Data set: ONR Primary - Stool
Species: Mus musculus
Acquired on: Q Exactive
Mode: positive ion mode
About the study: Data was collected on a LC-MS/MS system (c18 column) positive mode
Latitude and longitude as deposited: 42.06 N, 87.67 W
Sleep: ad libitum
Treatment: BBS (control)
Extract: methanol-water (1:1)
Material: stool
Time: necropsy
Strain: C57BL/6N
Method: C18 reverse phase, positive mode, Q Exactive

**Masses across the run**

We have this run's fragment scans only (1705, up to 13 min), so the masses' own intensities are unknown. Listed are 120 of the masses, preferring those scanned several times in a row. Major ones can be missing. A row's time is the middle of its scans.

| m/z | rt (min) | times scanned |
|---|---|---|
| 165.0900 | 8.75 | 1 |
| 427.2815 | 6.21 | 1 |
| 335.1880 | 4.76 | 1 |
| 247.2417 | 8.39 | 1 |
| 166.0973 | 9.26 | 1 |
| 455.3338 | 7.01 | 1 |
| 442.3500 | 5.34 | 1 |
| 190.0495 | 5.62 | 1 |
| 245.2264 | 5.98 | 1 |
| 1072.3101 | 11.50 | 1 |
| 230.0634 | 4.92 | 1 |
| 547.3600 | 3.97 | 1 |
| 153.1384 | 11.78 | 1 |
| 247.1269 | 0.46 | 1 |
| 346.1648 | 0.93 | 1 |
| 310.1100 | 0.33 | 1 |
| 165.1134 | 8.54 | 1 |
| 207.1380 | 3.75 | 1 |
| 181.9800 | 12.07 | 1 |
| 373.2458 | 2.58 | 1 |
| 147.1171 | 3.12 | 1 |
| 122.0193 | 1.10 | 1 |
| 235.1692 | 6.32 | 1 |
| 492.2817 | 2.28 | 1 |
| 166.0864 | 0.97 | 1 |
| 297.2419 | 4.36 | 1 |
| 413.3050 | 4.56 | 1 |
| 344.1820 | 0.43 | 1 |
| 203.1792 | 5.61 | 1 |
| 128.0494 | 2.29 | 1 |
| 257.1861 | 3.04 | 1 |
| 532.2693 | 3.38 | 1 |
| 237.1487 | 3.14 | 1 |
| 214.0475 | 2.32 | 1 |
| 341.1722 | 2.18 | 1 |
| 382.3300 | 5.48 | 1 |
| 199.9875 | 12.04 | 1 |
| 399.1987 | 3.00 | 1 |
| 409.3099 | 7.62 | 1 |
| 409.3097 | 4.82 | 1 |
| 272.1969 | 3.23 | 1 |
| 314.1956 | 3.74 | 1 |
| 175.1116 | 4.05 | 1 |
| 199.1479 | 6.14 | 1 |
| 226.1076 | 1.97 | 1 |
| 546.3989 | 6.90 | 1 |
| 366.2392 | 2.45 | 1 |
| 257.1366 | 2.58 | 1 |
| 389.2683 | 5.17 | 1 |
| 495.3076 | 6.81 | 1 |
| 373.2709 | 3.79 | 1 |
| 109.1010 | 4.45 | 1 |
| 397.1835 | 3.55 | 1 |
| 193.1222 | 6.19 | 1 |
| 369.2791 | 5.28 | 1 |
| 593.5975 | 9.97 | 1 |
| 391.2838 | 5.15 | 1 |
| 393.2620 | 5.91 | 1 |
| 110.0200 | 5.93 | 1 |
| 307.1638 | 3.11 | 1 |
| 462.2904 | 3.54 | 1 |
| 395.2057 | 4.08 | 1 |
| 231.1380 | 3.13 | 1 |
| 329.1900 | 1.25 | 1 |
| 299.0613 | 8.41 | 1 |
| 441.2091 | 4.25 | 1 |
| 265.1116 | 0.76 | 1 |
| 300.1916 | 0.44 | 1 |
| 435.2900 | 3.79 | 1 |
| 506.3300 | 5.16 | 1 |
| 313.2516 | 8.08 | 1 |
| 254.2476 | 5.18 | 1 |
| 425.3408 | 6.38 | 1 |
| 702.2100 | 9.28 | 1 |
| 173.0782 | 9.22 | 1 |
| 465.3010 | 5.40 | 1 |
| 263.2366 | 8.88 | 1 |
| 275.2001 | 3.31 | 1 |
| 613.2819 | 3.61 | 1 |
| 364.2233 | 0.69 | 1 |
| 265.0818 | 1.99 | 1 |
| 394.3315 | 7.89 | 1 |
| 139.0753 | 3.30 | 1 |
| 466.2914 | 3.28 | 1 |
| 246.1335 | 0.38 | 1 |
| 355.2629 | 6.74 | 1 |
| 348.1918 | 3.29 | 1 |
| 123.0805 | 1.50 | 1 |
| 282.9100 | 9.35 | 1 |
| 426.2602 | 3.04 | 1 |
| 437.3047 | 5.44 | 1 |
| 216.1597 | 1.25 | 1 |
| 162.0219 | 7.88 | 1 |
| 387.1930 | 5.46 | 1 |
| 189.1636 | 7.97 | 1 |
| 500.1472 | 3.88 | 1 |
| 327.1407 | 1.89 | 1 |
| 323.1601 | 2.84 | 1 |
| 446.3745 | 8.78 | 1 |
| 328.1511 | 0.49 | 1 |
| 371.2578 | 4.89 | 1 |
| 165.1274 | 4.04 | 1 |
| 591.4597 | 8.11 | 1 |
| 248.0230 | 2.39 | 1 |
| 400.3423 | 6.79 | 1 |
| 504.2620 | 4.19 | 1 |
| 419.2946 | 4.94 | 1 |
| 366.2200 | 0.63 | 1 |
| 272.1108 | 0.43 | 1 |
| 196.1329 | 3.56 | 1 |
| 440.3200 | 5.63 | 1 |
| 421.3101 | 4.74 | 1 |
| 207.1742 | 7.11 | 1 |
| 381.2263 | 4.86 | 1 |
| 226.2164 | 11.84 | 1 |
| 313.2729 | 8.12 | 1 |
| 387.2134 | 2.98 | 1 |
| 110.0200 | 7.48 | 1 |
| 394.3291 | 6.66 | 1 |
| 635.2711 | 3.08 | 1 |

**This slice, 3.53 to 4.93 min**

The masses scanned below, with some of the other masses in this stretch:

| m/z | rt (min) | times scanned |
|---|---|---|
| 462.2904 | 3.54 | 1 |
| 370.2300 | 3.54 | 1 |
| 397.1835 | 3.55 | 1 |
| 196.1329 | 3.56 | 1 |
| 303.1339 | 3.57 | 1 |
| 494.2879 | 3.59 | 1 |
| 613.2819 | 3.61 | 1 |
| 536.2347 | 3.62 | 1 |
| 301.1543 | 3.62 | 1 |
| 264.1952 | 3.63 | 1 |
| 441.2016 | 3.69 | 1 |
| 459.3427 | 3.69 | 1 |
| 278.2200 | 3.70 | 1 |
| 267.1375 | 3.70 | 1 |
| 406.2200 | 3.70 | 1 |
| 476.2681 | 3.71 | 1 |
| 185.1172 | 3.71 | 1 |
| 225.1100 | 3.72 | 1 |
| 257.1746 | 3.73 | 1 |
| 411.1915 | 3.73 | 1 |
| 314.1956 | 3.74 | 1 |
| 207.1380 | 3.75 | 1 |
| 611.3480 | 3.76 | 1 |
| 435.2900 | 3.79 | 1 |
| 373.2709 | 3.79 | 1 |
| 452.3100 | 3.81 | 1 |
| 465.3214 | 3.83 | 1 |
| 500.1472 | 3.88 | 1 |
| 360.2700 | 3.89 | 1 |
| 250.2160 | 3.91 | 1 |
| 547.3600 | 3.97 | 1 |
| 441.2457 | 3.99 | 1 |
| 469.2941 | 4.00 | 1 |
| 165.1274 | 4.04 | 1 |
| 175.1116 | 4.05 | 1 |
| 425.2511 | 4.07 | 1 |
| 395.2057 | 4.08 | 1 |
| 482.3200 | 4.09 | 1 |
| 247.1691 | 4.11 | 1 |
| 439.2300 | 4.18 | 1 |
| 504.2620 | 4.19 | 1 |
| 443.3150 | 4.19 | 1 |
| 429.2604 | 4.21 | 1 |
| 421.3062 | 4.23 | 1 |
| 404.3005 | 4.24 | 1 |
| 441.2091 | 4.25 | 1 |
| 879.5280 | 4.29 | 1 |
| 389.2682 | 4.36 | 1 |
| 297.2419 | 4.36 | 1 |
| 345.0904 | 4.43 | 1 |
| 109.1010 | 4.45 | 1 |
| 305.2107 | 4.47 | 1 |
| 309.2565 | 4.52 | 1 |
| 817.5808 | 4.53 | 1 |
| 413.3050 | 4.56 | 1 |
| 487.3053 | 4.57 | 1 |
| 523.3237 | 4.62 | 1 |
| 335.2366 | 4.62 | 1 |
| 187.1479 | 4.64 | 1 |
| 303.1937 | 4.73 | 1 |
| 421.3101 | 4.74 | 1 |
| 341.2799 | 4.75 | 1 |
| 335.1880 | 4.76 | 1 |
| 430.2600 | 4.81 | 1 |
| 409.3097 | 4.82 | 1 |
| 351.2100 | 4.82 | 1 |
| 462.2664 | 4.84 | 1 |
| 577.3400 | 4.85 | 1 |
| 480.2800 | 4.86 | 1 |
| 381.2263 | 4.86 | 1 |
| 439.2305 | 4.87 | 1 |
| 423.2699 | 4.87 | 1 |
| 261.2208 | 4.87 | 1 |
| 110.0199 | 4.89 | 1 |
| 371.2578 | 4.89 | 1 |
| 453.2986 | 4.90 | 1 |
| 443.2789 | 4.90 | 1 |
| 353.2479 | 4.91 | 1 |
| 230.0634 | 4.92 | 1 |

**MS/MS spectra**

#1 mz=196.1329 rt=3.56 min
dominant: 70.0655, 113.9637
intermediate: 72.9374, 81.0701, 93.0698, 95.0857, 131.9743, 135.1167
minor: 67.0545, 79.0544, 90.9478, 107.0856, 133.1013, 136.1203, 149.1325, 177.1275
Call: Ion formula C11H18NO2+; adduct and structure open. Estimated probability 0.99.
Structure candidates for C11H19NO3 [M+H-H2O]+, most likely first: 1-(4-methylpentanoyl)pyrrolidine-2-carboxylic acid, CC(C)CCC(=O)N1CCCC1C(=O)O (in silico): 0.08 | 1-hexanoylpyrrolidine-2-carboxylic acid, CCCCCC(=O)N1CCCC1C(=O)O: 0.06 | other: 0.86
Peaks: 67.0545 C5H7+ | 70.0655 C4H8N+ | 79.0544 C6H7+ | 81.0701 C6H9+ | 93.0698 C7H9+ | 95.0857 C7H11+ | 107.0856 C8H11+ loss of C3H7NO2 | 133.1013 C10H13+ loss of CH5NO2 | 135.1167 C10H15+ loss of CH3NO2

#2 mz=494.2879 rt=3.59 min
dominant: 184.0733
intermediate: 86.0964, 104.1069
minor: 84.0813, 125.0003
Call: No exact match. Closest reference: PC 16:0 ([M+H]+ 510.3190), shifted by -16.0313 (-CH4). So [M+H]+ of C23H44NO8P. Treat the relationship as a lead only.
Peaks: 86.0964 C5H12N+ | 104.1069 C5H14NO+ | 125.0003 C2H6O4P+ | 184.0733 C5H15NO4P+

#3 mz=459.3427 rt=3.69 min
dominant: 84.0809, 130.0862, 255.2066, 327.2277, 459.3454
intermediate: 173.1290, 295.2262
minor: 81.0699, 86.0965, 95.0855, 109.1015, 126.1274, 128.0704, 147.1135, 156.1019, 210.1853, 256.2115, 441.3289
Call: C24H47N2O6+; most likely C24H46N2O6 as [M+H]+. No structure assigned. Estimated probability 0.74. Likely class: Carboxylic acids and derivatives.
Peaks: 81.0699 C6H9+ | 84.0809 C5H10N+ | 86.0965 C5H12N+ | 95.0855 C7H11+ | 109.1015 C8H13+ | 126.1274 C8H16N+ | 128.0704 C6H10NO2+ | 130.0862 C6H12NO2+ | 147.1135 C6H15N2O2+ | 156.1019 C8H14NO2+ | 173.1290 C8H17N2O2+ | 210.1853 C13H24NO+ | 255.2066 C14H27N2O2+ | 295.2262 C18H31O3+ | 327.2277 C17H31N2O4+ | 459.3454 C24H47N2O6+ (precursor)

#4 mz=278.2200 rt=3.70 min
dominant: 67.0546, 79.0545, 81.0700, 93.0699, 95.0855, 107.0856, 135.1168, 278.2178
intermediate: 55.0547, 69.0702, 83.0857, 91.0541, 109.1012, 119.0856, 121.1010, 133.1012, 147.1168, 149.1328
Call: By mass alone: 109.1012 C8H13+, 95.0855 C7H11+, 83.0857 C6H11+, 81.0700 C6H9+, 69.0702 C5H9+, 67.0546 C5H7+, 55.0547 C4H7+. No confident formula. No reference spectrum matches.

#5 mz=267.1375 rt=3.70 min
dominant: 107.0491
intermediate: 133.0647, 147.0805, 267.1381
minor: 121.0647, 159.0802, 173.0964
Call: C18H19O2+; most likely C18H18O2 as [M+H]+. No structure assigned. Estimated probability 0.78.
Structure candidates for C18H18O2 [M+H]+, most likely first: 4b,5,6,10b,11,12-hexahydrochrysene-2,8-diol, Oc1ccc2c(c1)CCC1c3ccc(O)cc3CCC21: 0.08 | Oc1ccc2c(c1)CCC1(C2)Cc2ccc(O)cc2C1: 0.05 | Oc1ccc2c(c1)CC1(CC2)Cc2ccc(O)cc2C1: 0.04 | other: 0.83
Peaks: 107.0491 C7H7O+ | 121.0647 C8H9O+ | 133.0647 C9H9O+ | 147.0805 C10H11O+ | 159.0802 C11H11O+ | 173.0964 C12H13O+ loss of C6H6O | 267.1381 C18H19O2+ (precursor)

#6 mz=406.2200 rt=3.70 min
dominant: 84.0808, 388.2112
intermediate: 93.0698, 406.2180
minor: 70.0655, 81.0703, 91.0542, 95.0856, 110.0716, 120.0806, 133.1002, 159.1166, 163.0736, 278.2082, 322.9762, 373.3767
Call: Ion formula probably C20H33NNaO6+. This scan alone may not settle the call. Estimated probability 0.71.
Peaks: 70.0655 C4H8N+ | 81.0703 C6H9+ | 84.0808 C5H10N+ | 91.0542 C7H7+ | 93.0698 C7H9+ | 95.0856 C7H11+ | 120.0806 C8H10N+ | 133.1002 C10H13+ | 159.1166 C12H15+ | 163.0736 C8H12NaO2+ | 278.2082 C15H29NNaO2+ | 406.2180 C20H33NNaO6+ (precursor)

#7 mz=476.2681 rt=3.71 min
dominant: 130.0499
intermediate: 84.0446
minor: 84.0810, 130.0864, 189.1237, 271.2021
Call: By mass alone: 130.0864 C6H12NO2+, 130.0499 C5H8NO3+, 84.0810 C5H10N+, 84.0446 C4H6NO+. No confident formula. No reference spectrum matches.

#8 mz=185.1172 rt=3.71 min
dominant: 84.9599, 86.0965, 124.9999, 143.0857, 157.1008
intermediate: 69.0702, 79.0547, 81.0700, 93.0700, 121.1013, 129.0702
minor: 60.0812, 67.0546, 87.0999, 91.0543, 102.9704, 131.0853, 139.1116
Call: Losses from the precursor: CH2O2 to 139.1116, 3 H2O to 131.0853, CH2O2 + H2O to 121.1013. By mass alone: 139.1116 C9H15O+, 121.1013 C9H13+, 93.0700 C7H9+, 81.0700 C6H9+, 79.0547 C6H7+, 69.0702 C5H9+, 67.0546 C5H7+, 60.0812 C3H10N+. No confident formula. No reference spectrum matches.

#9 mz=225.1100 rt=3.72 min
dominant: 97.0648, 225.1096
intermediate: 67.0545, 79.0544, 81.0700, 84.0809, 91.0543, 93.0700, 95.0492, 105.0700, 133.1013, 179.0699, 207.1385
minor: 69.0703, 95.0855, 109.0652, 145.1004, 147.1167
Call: By mass alone: 97.0648 C6H9O+, 95.0855 C7H11+, 84.0809 C5H10N+, 81.0700 C6H9+, 69.0703 C5H9+, 67.0545 C5H7+. No confident formula. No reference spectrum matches.

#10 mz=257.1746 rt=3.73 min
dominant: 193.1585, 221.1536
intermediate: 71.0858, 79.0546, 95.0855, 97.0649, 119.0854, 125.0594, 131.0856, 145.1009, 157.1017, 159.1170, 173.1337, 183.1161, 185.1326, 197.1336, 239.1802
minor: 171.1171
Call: C14H25O4+; most likely C14H24O4 as [M+H]+. No structure assigned. Estimated probability 0.81.
Structure candidates for C14H24O4 [M+H]+, most likely first: 3,5-dihydroxy-2-(3-oxooctyl)cyclopentane-1-carbaldehyde, CCCCCC(=O)CCC1C(O)CC(O)C1C=O: 0.05 | other: 0.95
Peaks: 71.0858 C5H11+ | 79.0546 C6H7+ | 95.0855 C7H11+ | 97.0649 C6H9O+ | 119.0854 C9H11+ | 125.0594 C7H9O2+ | 131.0856 C10H11+ | 145.1009 C11H13+ | 157.1017 C12H13+ | 159.1170 C12H15+ | 171.1171 C13H15+ | 185.1326 C14H17+ | 193.1585 C13H21O+ loss of CH2O2 + H2O | 221.1536 C14H21O2+ loss of 2 H2O

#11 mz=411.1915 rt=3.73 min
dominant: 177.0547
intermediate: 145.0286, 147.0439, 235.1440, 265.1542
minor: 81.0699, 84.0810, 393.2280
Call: [M+H]+ of C23H26N2O5, probably COc1cc(C=CC(=O)NCCCCNC(=O)C=Cc2ccc(O)cc2)ccc1O. Estimated probability 0.70.
Structure candidates for C23H26N2O5 [M+H]+, most likely first: COc1cc(C=CC(=O)NCCCCNC(=O)C=Cc2ccc(O)cc2)ccc1O: 0.70 | Coumaroyl feruloylputrescine, COc1cc(C=CC(=O)N(CCCCN)C(=O)C=Cc2ccc(O)cc2)ccc1O: 0.04 | other: 0.26
Peaks: 81.0699 C6H9+ | 84.0810 C5H10N+ | 145.0286 C9H5O2+ | 147.0439 C9H7O2+ coumaroyl acylium | 177.0547 C10H9O3+ feruloyl acylium | 235.1440 C13H19N2O2+ (piece *NCCCCNC(=O)C=Cc1ccc(O)cc1) | 265.1542 C14H21N2O3+

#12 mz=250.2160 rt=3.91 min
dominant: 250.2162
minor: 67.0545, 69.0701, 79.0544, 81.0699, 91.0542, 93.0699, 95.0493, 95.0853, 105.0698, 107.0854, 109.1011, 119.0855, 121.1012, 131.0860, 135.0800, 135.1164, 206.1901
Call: Ion formula C16H28NO+; adduct and structure open. Estimated probability 0.97.
Peaks: 67.0545 C5H7+ | 69.0701 C5H9+ | 79.0544 C6H7+ | 81.0699 C6H9+ | 91.0542 C7H7+ | 93.0699 C7H9+ | 95.0493 C6H7O+ | 95.0853 C7H11+ | 105.0698 C8H9+ | 107.0854 C8H11+ | 109.1011 C8H13+ | 119.0855 C9H11+ | 121.1012 C9H13+ | 131.0860 C10H11+ | 135.0800 C9H11O+ | 135.1164 C10H15+ | 206.1901 C14H24N+ loss of C2H4O | 250.2162 C16H28NO+ (precursor)

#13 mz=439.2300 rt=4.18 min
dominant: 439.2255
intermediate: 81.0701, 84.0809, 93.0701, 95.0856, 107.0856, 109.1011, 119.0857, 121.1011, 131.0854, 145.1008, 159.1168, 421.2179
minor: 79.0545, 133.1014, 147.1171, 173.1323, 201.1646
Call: By mass alone: 173.1323 C13H17+, 159.1168 C12H15+, 147.1171 C11H15+, 145.1008 C11H13+, 133.1014 C10H13+, 131.0854 C10H11+, 121.1011 C9H13+, 119.0857 C9H11+, 109.1011 C8H13+, 107.0856 C8H11+, 95.0856 C7H11+, 93.0701 C7H9+, 84.0809 C5H10N+, 81.0701 C6H9+, 79.0545 C6H7+. No confident formula. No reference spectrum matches.

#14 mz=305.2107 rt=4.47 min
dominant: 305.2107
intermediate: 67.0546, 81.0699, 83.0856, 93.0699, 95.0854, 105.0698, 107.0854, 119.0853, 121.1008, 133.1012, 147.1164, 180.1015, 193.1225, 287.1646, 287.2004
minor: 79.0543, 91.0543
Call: Level 3: related to FA 18:4, with +CO (+27.9949 Da). Formula C19H28O3, [M+H]+. The formula is firmer than the structure.
Peaks: 67.0546 C5H7+ | 79.0543 C6H7+ | 81.0699 C6H9+ | 83.0856 C6H11+ | 91.0543 C7H7+ | 93.0699 C7H9+ | 95.0854 C7H11+ | 105.0698 C8H9+ | 107.0854 C8H11+ | 119.0853 C9H11+ | 121.1008 C9H13+ | 133.1012 C10H13+ | 147.1164 C11H15+ | 193.1225 C12H17O2+ | 287.2004 C19H27O2+ loss of H2O | 305.2107 C19H29O3+ (precursor)

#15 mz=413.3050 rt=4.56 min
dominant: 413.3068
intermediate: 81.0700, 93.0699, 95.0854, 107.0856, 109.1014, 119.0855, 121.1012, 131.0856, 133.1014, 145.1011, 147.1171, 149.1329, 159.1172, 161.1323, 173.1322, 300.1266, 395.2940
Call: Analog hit: 9-acetyl-17-hydroxy-10,14-dimethyl-20-oxahexacyclo[11.9.0.0<2,10>.0<4,9>.0<14, 19>.0<19,21>]docosane | CC(=O)C12CCCCC1CC1C3CC4OC45CC(O)CCC5(C)C3CCC12C | [M+H-H2O]+ | delta +44.0262 | +C2H4O. Ion formula C27H41O3+. The formula is firmer than the structure.
Peaks: 81.0700 C6H9+ | 93.0699 C7H9+ | 95.0854 C7H11+ | 107.0856 C8H11+ | 109.1014 C8H13+ | 119.0855 C9H11+ | 121.1012 C9H13+ | 131.0856 C10H11+ | 133.1014 C10H13+ | 145.1011 C11H13+ | 147.1171 C11H15+ | 149.1329 C11H17+ | 159.1172 C12H15+ | 161.1323 C12H17+ | 173.1322 C13H17+ | 395.2940 C27H39O2+ loss of H2O | 413.3068 C27H41O3+ (precursor)

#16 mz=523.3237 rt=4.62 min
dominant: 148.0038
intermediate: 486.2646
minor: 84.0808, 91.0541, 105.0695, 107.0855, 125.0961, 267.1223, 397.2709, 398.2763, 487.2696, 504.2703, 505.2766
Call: By mass alone: 107.0855 C8H11+, 84.0808 C5H10N+. No confident formula. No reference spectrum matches.

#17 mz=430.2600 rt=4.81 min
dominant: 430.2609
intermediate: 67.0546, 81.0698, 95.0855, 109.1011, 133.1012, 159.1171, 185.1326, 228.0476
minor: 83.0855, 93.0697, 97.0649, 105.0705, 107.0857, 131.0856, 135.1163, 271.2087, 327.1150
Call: Candidate ion formulas, none certain: C22H40NO5S+, score 0.54. Under C22H40NO5S+: assigned ions: 271.2087 C16H31OS+, 185.1326 C14H17+, 159.1171 C12H15+, 135.1163 C10H15+, 133.1012 C10H13+, 131.0856 C10H11+, 109.1011 C8H13+, 107.0857 C8H11+, 105.0705 C8H9+, 97.0649 C6H9O+, 95.0855 C7H11+, 93.0697 C7H9+, 83.0855 C6H11+, 81.0698 C6H9+, 67.0546 C5H7+. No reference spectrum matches.

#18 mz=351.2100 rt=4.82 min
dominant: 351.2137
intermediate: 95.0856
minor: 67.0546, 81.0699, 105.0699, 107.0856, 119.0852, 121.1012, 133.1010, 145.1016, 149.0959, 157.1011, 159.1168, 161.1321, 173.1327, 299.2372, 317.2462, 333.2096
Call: By mass alone: 173.1327 C13H17+, 161.1321 C12H17+, 159.1168 C12H15+, 157.1011 C12H13+, 149.0959 C10H13O+, 145.1016 C11H13+, 133.1010 C10H13+, 121.1012 C9H13+, 119.0852 C9H11+, 107.0856 C8H11+, 105.0699 C8H9+, 95.0856 C7H11+, 81.0699 C6H9+, 67.0546 C5H7+. Candidate ion formulas, none certain: C19H31N2O2S+, score 0.44. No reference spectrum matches.

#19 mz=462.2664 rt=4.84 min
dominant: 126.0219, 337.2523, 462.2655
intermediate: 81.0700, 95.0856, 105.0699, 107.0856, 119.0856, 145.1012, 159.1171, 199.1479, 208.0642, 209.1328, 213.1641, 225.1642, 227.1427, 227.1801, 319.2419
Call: Ion formula probably C26H40NO4S+. Estimated probability 0.64.
Peaks: 81.0700 C6H9+ | 95.0856 C7H11+ | 105.0699 C8H9+ | 107.0856 C8H11+ | 119.0856 C9H11+ | 126.0219 C2H8NO3S+ | 145.1012 C11H13+ | 159.1171 C12H15+ | 199.1479 C15H19+ | 208.0642 C7H14NO4S+ | 209.1328 C16H17+ | 213.1641 C16H21+ | 225.1642 C17H21+ | 227.1427 C16H19O+ | 227.1801 C17H23+ | 319.2419 C24H31+ | 337.2523 C24H33O+ | 462.2655 C26H40NO4S+ (precursor)

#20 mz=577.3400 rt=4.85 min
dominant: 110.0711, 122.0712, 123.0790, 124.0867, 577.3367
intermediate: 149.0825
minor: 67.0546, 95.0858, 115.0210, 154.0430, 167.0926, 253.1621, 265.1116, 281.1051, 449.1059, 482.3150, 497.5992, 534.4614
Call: By mass alone: 167.0926 C7H11N4O+, 124.0867 C6H10N3+, 122.0712 C6H8N3+, 110.0711 C5H8N3+, 95.0858 C7H11+, 67.0546 C5H7+. No confident formula. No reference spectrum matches.

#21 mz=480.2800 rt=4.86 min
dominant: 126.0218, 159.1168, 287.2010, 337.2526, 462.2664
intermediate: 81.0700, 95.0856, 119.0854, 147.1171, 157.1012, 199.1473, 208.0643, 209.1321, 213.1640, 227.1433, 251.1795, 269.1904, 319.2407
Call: [M+H-2H2O]+ of C26H45NO7S; probably Taurocholic acid, CC(CCC(=O)NCCS(=O)(=O)O)C1CCC2C3C(O)CC4CC(O)CCC4(C)C3CC(O)C12C or a near isomer. Estimated probability 0.81.
Structure candidates for C26H45NO7S [M+H-2H2O]+, most likely first: Taurocholic acid, CC(CCC(=O)NCCS(=O)(=O)O)C1CCC2C3C(O)CC4CC(O)CCC4(C)C3CC(O)C12C: 0.18 | other: 0.82
Peaks: 81.0700 C6H9+ | 95.0856 C7H11+ | 119.0854 C9H11+ | 126.0218 C2H8NO3S+ | 147.1171 C11H15+ | 157.1012 C12H13+ | 159.1168 C12H15+ | 199.1473 C15H19+ | 208.0643 C7H14NO4S+ | 209.1321 C16H17+ | 213.1640 C16H21+ | 227.1433 C16H19O+ | 251.1795 C19H23+ | 269.1904 C19H25O+ | 287.2010 C19H27O2+ | 319.2407 C24H31+ | 337.2526 C24H33O+ | 462.2664 C26H40NO4S+ loss of H2O

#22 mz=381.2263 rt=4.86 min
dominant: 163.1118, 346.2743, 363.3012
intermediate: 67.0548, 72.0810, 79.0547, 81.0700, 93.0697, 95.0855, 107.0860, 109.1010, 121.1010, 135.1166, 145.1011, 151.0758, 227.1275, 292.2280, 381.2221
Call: Ion formula probably C21H33O6+. The call may need more than this one scan. Estimated probability 0.59.
Peaks: 67.0548 C5H7+ | 79.0547 C6H7+ | 81.0700 C6H9+ | 93.0697 C7H9+ | 95.0855 C7H11+ | 107.0860 C8H11+ | 109.1010 C8H13+ | 121.1010 C9H13+ | 135.1166 C10H15+ | 145.1011 C11H13+ | 151.0758 C9H11O2+ | 163.1118 C11H15O+ | 227.1275 C12H19O4+

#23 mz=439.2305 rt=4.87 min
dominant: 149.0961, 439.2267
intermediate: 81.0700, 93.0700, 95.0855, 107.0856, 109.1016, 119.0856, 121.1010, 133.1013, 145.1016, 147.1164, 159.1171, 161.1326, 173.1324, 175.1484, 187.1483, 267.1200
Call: By mass alone: 173.1324 C13H17+, 161.1326 C12H17+, 159.1171 C12H15+, 149.0961 C10H13O+, 147.1164 C11H15+, 145.1016 C11H13+, 133.1013 C10H13+, 121.1010 C9H13+, 119.0856 C9H11+, 109.1016 C8H13+, 107.0856 C8H11+, 95.0855 C7H11+, 93.0700 C7H9+, 81.0700 C6H9+. No confident formula. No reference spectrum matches.

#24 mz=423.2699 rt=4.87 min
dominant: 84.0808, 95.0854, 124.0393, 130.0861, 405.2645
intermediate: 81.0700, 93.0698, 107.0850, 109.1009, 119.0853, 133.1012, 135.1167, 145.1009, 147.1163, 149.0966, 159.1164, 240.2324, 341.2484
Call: By mass alone: 159.1164 C12H15+, 149.0966 C10H13O+, 147.1163 C11H15+, 145.1009 C11H13+, 135.1167 C10H15+, 133.1012 C10H13+, 130.0861 C6H12NO2+, 124.0393 C6H6NO2+, 119.0853 C9H11+, 109.1009 C8H13+, 107.0850 C8H11+, 95.0854 C7H11+, 93.0698 C7H9+, 84.0808 C5H10N+, 81.0700 C6H9+. No confident formula. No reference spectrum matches.

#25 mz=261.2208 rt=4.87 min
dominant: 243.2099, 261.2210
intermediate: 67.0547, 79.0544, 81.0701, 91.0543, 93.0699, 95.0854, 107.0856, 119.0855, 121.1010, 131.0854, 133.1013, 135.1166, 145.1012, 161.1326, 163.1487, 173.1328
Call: Tentatively the lipid FA 18:3 (C18H30O2, [M+H-H2O]+). Estimated probability 0.54.
Peaks: 67.0547 C5H7+ | 79.0544 C6H7+ | 81.0701 C6H9+ | 91.0543 C7H7+ | 93.0699 C7H9+ | 95.0854 C7H11+ | 107.0856 C8H11+ | 119.0855 C9H11+ | 121.1010 C9H13+ | 131.0854 C10H11+ | 133.1013 C10H13+ | 135.1166 C10H15+ | 145.1012 C11H13+ | 161.1326 C12H17+ | 163.1487 C12H19+ loss of C6H10O | 173.1328 C13H17+ loss of C5H12O | 243.2099 C18H27+ loss of H2O | 261.2210 C18H29O+ (precursor)

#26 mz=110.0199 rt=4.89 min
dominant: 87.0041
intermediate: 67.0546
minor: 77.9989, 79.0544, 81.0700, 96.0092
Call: No confident formula. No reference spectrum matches.

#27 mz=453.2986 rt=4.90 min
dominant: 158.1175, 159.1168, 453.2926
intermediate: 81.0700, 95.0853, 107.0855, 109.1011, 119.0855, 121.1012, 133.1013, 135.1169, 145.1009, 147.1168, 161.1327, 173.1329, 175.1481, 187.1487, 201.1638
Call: By mass alone: 173.1329 C13H17+, 161.1327 C12H17+, 159.1168 C12H15+, 158.1175 C8H16NO2+, 147.1168 C11H15+, 145.1009 C11H13+, 135.1169 C10H15+, 133.1013 C10H13+, 121.1012 C9H13+, 119.0855 C9H11+, 109.1011 C8H13+, 107.0855 C8H11+, 95.0853 C7H11+, 81.0700 C6H9+. No confident formula. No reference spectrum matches.

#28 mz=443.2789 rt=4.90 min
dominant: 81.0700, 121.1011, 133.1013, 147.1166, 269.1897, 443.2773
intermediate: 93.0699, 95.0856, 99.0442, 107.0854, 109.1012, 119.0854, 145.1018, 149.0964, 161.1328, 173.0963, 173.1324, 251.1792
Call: Ion formula probably C27H39O5+. This scan alone may not settle the call. Estimated probability 0.86.
Peaks: 81.0700 C6H9+ | 93.0699 C7H9+ | 95.0856 C7H11+ | 99.0442 C5H7O2+ | 107.0854 C8H11+ | 109.1012 C8H13+ | 119.0854 C9H11+ | 121.1011 C9H13+ | 133.1013 C10H13+ | 145.1018 C11H13+ | 147.1166 C11H15+ | 149.0964 C10H13O+ | 161.1328 C12H17+ | 173.0963 C12H13O+ | 173.1324 C13H17+ | 251.1792 C19H23+ | 269.1897 C19H25O+ | 443.2773 C27H39O5+ (precursor)

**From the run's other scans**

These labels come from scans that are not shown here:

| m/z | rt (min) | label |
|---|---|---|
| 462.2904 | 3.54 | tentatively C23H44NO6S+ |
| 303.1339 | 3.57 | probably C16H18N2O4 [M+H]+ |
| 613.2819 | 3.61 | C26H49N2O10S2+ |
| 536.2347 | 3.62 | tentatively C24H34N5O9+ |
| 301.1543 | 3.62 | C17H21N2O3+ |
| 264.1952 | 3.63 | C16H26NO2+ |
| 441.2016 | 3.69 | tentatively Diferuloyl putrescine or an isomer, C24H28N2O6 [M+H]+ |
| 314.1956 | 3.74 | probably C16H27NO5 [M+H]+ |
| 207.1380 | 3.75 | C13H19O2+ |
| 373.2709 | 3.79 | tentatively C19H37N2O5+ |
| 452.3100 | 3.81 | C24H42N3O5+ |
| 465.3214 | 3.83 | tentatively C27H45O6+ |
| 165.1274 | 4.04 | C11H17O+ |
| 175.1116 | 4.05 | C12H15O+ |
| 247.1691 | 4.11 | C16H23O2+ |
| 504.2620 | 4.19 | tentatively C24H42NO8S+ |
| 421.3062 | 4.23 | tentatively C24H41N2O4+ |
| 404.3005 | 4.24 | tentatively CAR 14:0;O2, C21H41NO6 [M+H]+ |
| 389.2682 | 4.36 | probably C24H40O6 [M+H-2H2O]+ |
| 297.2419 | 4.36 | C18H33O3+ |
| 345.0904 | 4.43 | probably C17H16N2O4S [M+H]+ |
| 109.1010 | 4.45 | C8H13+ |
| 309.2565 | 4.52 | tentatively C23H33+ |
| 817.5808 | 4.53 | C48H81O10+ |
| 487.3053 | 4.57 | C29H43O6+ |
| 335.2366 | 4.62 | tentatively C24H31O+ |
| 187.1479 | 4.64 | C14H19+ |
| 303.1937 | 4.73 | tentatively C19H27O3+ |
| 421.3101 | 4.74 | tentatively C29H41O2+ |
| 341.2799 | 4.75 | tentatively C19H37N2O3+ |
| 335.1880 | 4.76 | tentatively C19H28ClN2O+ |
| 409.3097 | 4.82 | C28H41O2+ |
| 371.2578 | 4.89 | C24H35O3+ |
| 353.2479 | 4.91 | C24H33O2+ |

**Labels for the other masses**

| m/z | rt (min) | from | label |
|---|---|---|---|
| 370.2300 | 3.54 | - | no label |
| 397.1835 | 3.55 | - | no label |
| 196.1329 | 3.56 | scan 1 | C11H18NO2+ |
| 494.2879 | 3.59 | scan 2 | probably C23H44NO8P [M+H]+ |
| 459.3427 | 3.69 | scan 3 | probably C24H46N2O6 [M+H]+ |
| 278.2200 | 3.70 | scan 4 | no label |
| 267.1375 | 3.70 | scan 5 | probably C18H18O2 [M+H]+ |
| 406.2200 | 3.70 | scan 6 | tentatively C20H33NNaO6+ |
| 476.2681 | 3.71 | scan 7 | no label |
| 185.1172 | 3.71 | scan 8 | no label |
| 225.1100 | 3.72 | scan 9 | no label |
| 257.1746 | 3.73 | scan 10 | probably C14H24O4 [M+H]+ |
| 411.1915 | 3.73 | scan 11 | likely COc1cc(C=CC(=O)NCCCCNC(=O)C=Cc2ccc(O)cc2)ccc1O, C23H26N2O5 [M+H]+ |
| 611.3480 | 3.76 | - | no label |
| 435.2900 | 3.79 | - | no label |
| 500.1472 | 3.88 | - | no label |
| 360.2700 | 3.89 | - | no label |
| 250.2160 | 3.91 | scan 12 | C16H28NO+ |
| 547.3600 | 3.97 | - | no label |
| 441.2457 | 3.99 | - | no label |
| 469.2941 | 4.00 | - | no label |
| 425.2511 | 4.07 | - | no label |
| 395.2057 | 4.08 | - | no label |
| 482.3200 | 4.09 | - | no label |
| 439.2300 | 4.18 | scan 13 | no label |
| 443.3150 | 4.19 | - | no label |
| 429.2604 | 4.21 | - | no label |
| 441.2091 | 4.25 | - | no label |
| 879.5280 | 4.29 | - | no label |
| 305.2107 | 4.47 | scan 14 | probably C19H28O3 [M+H]+ |
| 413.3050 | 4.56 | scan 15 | C27H41O3+ |
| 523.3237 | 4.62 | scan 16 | no label |
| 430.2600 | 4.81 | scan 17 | no label |
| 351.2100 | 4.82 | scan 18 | no label |
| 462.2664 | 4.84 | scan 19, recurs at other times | tentatively C26H40NO4S+ (perhaps background, or a peak's tail) |
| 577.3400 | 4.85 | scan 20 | no label |
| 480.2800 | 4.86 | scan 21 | likely Taurocholic acid or an isomer, C26H45NO7S [M+H-2H2O]+ |
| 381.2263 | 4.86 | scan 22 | tentatively C21H33O6+ |
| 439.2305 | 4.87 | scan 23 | no label |
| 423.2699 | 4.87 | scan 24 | no label |
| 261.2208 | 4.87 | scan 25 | tentatively FA 18:3, C18H30O2 [M+H-H2O]+ |
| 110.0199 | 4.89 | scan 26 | no label |
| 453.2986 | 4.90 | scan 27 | no label |
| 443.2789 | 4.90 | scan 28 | tentatively C27H39O5+ |
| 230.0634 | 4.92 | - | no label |